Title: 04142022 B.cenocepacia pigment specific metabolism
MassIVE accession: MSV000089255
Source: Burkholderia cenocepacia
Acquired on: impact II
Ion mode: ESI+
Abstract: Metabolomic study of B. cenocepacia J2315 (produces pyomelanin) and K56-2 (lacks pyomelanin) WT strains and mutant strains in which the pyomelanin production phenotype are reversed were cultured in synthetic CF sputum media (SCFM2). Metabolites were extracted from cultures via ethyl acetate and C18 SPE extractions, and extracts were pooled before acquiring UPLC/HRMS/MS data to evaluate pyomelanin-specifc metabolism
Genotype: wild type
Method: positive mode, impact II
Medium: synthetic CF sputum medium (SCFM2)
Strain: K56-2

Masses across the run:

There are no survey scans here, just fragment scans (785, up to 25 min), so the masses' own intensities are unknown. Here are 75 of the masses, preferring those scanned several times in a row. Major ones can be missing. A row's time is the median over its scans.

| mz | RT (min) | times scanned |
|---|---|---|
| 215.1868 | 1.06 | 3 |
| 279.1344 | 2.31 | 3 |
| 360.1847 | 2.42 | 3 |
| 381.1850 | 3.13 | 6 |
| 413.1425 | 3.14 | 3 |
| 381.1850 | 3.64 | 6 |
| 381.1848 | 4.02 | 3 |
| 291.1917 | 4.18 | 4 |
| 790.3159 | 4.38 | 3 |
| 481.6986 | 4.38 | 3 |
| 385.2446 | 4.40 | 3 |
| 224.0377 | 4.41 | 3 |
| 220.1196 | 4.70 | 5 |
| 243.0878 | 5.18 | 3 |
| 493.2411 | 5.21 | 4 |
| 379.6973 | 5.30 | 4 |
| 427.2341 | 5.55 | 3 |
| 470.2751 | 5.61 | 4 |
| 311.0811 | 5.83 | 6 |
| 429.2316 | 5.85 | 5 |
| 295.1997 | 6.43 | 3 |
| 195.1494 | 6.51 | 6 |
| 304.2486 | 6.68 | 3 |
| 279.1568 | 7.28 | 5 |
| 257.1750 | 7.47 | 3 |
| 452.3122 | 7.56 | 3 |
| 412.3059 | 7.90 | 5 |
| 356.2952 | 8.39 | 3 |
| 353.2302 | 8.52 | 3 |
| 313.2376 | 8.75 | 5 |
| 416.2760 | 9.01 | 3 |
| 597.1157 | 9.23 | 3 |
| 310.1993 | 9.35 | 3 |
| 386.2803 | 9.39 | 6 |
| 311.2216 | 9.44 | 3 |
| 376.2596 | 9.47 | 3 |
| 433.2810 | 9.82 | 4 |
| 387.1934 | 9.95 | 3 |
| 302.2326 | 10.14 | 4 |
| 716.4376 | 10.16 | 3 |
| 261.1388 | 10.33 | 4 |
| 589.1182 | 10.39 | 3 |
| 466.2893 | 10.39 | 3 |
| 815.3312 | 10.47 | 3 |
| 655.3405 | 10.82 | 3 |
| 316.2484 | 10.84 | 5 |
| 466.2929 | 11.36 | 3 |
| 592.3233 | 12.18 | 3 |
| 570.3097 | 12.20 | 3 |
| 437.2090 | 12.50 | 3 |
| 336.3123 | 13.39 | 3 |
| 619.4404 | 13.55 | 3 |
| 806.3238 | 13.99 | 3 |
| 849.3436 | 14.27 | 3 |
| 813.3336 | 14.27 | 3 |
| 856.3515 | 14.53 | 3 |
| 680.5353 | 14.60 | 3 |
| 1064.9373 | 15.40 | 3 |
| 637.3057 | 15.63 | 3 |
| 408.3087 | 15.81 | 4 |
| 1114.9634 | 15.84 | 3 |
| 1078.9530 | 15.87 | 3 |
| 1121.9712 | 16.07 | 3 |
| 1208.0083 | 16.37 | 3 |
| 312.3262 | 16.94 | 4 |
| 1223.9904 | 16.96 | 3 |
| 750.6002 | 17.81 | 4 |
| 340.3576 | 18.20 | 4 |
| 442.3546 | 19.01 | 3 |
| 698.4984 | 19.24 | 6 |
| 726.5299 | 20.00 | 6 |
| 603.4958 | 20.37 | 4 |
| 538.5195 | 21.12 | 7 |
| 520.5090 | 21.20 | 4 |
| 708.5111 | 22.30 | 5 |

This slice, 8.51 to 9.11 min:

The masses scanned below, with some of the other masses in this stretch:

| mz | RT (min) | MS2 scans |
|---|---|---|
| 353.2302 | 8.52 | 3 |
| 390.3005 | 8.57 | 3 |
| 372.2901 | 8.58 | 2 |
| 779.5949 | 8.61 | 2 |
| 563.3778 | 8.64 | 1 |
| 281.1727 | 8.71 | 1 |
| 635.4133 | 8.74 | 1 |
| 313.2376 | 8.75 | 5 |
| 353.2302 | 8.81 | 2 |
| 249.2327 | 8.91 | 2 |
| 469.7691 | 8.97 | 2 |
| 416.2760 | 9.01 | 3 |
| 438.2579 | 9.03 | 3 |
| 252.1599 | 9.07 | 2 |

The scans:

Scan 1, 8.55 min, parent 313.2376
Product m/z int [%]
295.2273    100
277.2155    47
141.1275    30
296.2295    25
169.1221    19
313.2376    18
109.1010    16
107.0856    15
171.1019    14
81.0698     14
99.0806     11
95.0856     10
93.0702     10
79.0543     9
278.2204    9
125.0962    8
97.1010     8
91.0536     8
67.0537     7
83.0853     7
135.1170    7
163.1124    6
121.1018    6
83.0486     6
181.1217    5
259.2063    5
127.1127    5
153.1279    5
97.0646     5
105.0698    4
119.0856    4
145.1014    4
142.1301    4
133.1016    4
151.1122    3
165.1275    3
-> Composition C18H33O4+; not identified further.
Annotated peaks: 67.0537 = C5H7+ | 79.0543 = C6H7+ | 81.0698 = C6H9+ | 83.0486 = C5H7O+ | 83.0853 = C6H11+ | 91.0536 = C7H7+ | 93.0702 = C7H9+ | 95.0856 = C7H11+ | 97.0646 = C6H9O+ | 97.1010 = C7H13+ | 99.0806 = C6H11O+ | 105.0698 = C8H9+ | 107.0856 = C8H11+ | 109.1010 = C8H13+ | 119.0856 = C9H11+ | 121.1018 = C9H13+ | 125.0962 = C8H13O+ | 127.1127 = C8H15O+ | 135.1170 = C10H15+ | 141.1275 = C9H17O+ | 145.1014 = C11H13+ | 153.1279 = C10H17O+ | 163.1124 = C11H15O+ | 169.1221 = C10H17O2+ | 171.1019 = C9H15O3+ | 181.1217 = C11H17O2+ | 259.2063 = C18H27O+ (3 H2O lost) | 277.2155 = C18H29O2+ (2 H2O lost) | 295.2273 = C18H31O3+ (H2O lost) | 313.2376 = C18H33O4+ precursor

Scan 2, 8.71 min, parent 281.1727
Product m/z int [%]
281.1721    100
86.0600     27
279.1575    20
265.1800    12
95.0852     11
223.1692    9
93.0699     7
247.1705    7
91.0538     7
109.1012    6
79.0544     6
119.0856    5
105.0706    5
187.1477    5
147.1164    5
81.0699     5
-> Likely formula C14H26O4 ([M+Na]+, ion C14H26NaO4+). This scan alone may not settle the call.
Annotated peaks: 79.0544 = C6H7+ | 81.0699 = C6H9+ | 91.0538 = C7H7+ | 93.0699 = C7H9+ | 95.0852 = C7H11+ | 105.0706 = C8H9+ | 109.1012 = C8H13+ | 119.0856 = C9H11+ | 147.1164 = C11H15+ | 187.1477 = C14H19+ | 223.1692 = C14H23O2+ | 281.1721 = C14H26NaO4+ precursor
Possible structures for C14H26O4 [M+Na]+ (probability): Tetradecanedioic acid, O=C(O)CCCCCCCCCCCCC(=O)O: 36% | none of these: 64%

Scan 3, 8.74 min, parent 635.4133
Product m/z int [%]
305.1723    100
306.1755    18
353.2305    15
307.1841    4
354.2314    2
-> Ion formula probably C34H60NaO9+.
Annotated peaks: 305.1723 = C16H26NaO4+ | 353.2305 = C18H34NaO5+

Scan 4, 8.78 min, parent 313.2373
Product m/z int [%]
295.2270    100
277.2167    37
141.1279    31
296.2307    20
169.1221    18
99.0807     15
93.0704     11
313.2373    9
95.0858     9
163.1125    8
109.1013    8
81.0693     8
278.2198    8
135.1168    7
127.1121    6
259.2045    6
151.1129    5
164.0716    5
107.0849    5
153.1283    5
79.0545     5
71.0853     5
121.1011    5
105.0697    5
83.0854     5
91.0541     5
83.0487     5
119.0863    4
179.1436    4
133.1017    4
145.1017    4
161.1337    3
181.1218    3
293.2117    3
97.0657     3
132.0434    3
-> Level 3: related to FA 18:2;O, with +O (+15.9949 Da). Ion C18H33O4+, neutral C18H32O4. Treat the relationship as a lead only.
Annotated peaks: 79.0545 = C6H7+ | 81.0693 = C6H9+ | 83.0854 = C6H11+ | 93.0704 = C7H9+ | 95.0858 = C7H11+ | 97.0657 = C6H9O+ | 99.0807 = C6H11O+ | 105.0697 = C8H9+ | 107.0849 = C8H11+ | 109.1013 = C8H13+ | 119.0863 = C9H11+ | 121.1011 = C9H13+ | 127.1121 = C8H15O+ | 133.1017 = C10H13+ | 135.1168 = C10H15+ | 145.1017 = C11H13+ | 153.1283 = C10H17O+ | 163.1125 = C11H15O+ | 169.1221 = C10H17O2+ | 179.1436 = C12H19O+ | 181.1218 = C11H17O2+ | 277.2167 = C18H29O2+ (2 H2O lost) | 295.2270 = C18H31O3+ (H2O lost) | 313.2373 = C18H33O4+ precursor

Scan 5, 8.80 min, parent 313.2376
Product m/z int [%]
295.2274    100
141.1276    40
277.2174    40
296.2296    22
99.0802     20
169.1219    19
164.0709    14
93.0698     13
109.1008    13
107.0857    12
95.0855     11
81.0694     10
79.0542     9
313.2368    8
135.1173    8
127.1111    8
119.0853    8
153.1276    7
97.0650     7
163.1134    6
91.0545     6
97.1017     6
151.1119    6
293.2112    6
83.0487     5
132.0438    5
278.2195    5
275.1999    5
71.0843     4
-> Composition C18H33O4+; not identified further.
Annotated peaks: 79.0542 = C6H7+ | 81.0694 = C6H9+ | 83.0487 = C5H7O+ | 91.0545 = C7H7+ | 93.0698 = C7H9+ | 95.0855 = C7H11+ | 97.0650 = C6H9O+ | 97.1017 = C7H13+ | 99.0802 = C6H11O+ | 107.0857 = C8H11+ | 109.1008 = C8H13+ | 119.0853 = C9H11+ | 127.1111 = C8H15O+ | 135.1173 = C10H15+ | 141.1276 = C9H17O+ | 151.1119 = C10H15O+ | 153.1276 = C10H17O+ | 169.1219 = C10H17O2+ | 295.2274 = C18H31O3+ (H2O lost) | 313.2368 = C18H33O4+ precursor

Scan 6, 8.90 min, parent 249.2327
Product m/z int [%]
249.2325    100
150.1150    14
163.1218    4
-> Likely formula C16H28N2 ([M+H]+, ion C16H29N2+).
Annotated peaks: 150.1150 = C9H14N2+• | 249.2325 = C16H29N2+ precursor

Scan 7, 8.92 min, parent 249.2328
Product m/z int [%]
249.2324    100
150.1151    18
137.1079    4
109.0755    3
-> Likely formula C16H28N2 ([M+H]+, ion C16H29N2+).
Annotated peaks: 109.0755 = C6H9N2+ | 137.1079 = C8H13N2+ | 150.1151 = C9H14N2+• | 249.2324 = C16H29N2+ precursor

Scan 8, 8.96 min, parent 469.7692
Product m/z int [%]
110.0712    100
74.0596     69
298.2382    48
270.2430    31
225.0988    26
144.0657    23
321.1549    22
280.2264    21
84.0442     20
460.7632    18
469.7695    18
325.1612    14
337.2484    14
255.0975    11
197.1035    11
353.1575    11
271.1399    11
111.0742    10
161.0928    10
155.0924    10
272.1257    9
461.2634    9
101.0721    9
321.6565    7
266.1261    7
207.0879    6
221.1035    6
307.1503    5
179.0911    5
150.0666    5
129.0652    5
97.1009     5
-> Low-mass fragments fit 155.0924 C6H11N4O+, 144.0657 C6H10NO3+, 110.0712 C5H8N3+, 84.0442 C4H6NO+, 74.0596 C3H8NO+. Formula: undetermined. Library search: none.

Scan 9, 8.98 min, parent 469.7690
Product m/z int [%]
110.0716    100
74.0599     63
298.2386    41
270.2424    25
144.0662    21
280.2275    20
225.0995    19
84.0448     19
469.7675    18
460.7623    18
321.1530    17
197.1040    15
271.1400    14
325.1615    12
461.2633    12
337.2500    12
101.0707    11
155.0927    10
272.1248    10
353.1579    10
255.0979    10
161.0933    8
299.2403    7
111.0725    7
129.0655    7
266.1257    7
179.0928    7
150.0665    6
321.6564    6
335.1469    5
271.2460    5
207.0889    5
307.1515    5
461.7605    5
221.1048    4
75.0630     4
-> Low-mass fragments fit 155.0927 C6H11N4O+, 129.0655 C5H9N2O2+, 110.0716 C5H8N3+, 101.0707 C4H9N2O+, 84.0448 C4H6NO+, 74.0599 C3H8NO+. Formula: undetermined. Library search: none.

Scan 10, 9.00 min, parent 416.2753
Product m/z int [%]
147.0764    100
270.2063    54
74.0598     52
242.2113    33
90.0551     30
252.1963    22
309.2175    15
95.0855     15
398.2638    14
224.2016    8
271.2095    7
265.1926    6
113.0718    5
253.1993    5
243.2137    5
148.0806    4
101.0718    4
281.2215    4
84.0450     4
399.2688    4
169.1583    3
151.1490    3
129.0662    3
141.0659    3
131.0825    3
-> Likely formula C20H37N3O6 ([M+H]+, ion C20H38N3O6+).
Annotated peaks: 74.0598 = C3H8NO+ | 90.0551 = C3H8NO2+ | 95.0855 = C7H11+ | 101.0718 = C4H9N2O+ | 113.0718 = C5H9N2O+ | 147.0764 = C5H11N2O3+ | 224.2016 = C14H26NO+ | 242.2113 = C14H28NO2+ | 252.1963 = C15H26NO2+ | 270.2063 = C15H28NO3+ | 309.2175 = C17H29N2O3+ | 398.2638 = C20H36N3O5+ (H2O lost)

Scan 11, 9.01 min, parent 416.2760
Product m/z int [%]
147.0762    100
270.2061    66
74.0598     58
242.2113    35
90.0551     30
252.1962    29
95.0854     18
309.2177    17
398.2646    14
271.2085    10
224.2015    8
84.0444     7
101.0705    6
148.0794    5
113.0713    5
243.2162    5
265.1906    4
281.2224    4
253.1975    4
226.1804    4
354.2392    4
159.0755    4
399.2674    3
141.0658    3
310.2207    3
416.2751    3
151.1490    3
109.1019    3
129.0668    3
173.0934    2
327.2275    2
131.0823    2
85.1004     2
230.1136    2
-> Likely formula C20H37N3O6 ([M+H]+, ion C20H38N3O6+). Class: Carboxylic acids and derivatives.
Annotated peaks: 74.0598 = C3H8NO+ | 84.0444 = C4H6NO+ | 90.0551 = C3H8NO2+ | 95.0854 = C7H11+ | 101.0705 = C4H9N2O+ | 113.0713 = C5H9N2O+ | 147.0762 = C5H11N2O3+ | 224.2015 = C14H26NO+ | 242.2113 = C14H28NO2+ | 252.1962 = C15H26NO2+ | 265.1906 = C15H25N2O2+ | 270.2061 = C15H28NO3+ | 281.2224 = C16H29N2O2+ | 309.2177 = C17H29N2O3+ | 398.2646 = C20H36N3O5+ (H2O lost) | 416.2751 = C20H38N3O6+ precursor

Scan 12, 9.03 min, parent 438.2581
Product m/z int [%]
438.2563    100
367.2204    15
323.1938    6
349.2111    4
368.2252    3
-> Comes out with scan 10, and the two masses fit one molecule, C20H37N3O6, as [M+H]+ there and [M+Na]+ here. The ion is then C20H37N3NaO6+.
Annotated peaks: 323.1938 = C15H28N2NaO4+ | 349.2111 = C19H29N2O4+ | 367.2204 = C17H32N2NaO5+ (C3H5NO lost) | 438.2563 = C20H37N3NaO6+ precursor

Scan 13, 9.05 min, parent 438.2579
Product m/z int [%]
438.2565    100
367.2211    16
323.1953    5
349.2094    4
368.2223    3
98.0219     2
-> Comes out with scan 10, and together they fit one molecule, C20H37N3O6, as [M+H]+ there and [M+Na]+ here. That would make the ion C20H37N3NaO6+.
Annotated peaks: 98.0219 = C2H5NNaO2+ | 349.2094 = C17H30N2NaO4+ (C3H7NO2 lost) | 367.2211 = C17H32N2NaO5+ (C3H5NO lost) | 438.2565 = C20H37N3NaO6+ precursor

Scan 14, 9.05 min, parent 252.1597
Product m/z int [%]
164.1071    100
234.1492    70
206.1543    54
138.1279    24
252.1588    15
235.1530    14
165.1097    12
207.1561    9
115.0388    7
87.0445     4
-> Likely formula C14H21NO3 ([M+H]+, ion C14H22NO3+).
Annotated peaks: 115.0388 = C5H7O3+ | 138.1279 = C9H16N+ | 164.1071 = C10H14NO+ (C4H8O2 lost) | 206.1543 = C13H20NO+ (CH2O2 lost) | 234.1492 = C14H20NO2+ (H2O lost) | 252.1588 = C14H22NO3+ precursor

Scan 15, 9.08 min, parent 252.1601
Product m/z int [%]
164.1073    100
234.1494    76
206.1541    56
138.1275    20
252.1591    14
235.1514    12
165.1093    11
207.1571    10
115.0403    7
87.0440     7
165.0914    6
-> Likely formula C14H21NO3 ([M+H]+, ion C14H22NO3+).
Annotated peaks: 87.0440 = C4H7O2+ | 138.1275 = C9H16N+ | 164.1073 = C10H14NO+ (C4H8O2 lost) | 165.0914 = C10H13O2+ (C4H9NO lost) | 206.1541 = C13H20NO+ (CH2O2 lost) | 234.1494 = C14H20NO2+ (H2O lost) | 252.1591 = C14H22NO3+ precursor

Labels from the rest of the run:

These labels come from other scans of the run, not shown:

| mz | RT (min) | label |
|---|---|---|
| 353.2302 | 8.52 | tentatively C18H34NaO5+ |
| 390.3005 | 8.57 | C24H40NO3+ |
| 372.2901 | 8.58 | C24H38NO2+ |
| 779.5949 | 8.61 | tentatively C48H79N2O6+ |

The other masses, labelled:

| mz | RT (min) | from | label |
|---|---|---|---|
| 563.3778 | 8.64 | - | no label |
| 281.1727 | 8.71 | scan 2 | probably C14H26O4 [M+Na]+ |
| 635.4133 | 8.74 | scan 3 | tentatively C34H60NaO9+ |
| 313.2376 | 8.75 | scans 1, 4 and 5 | C18H33O4+ |
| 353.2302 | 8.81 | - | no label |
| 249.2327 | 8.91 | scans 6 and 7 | probably C16H28N2 [M+H]+ |
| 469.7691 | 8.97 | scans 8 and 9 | no label |
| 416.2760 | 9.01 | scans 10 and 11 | probably C20H37N3O6 [M+H]+ |
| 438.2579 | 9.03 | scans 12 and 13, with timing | probably [M+Na]+ of the molecule that gives 416.2760 (C20H37N3O6) |
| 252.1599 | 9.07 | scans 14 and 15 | probably C14H21NO3 [M+H]+ |

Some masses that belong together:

- At 9.01 min, 2 masses probably come from one molecule, C20H37N3O6: 416.2760 [M+H]+ and 438.2579 [M+Na]+.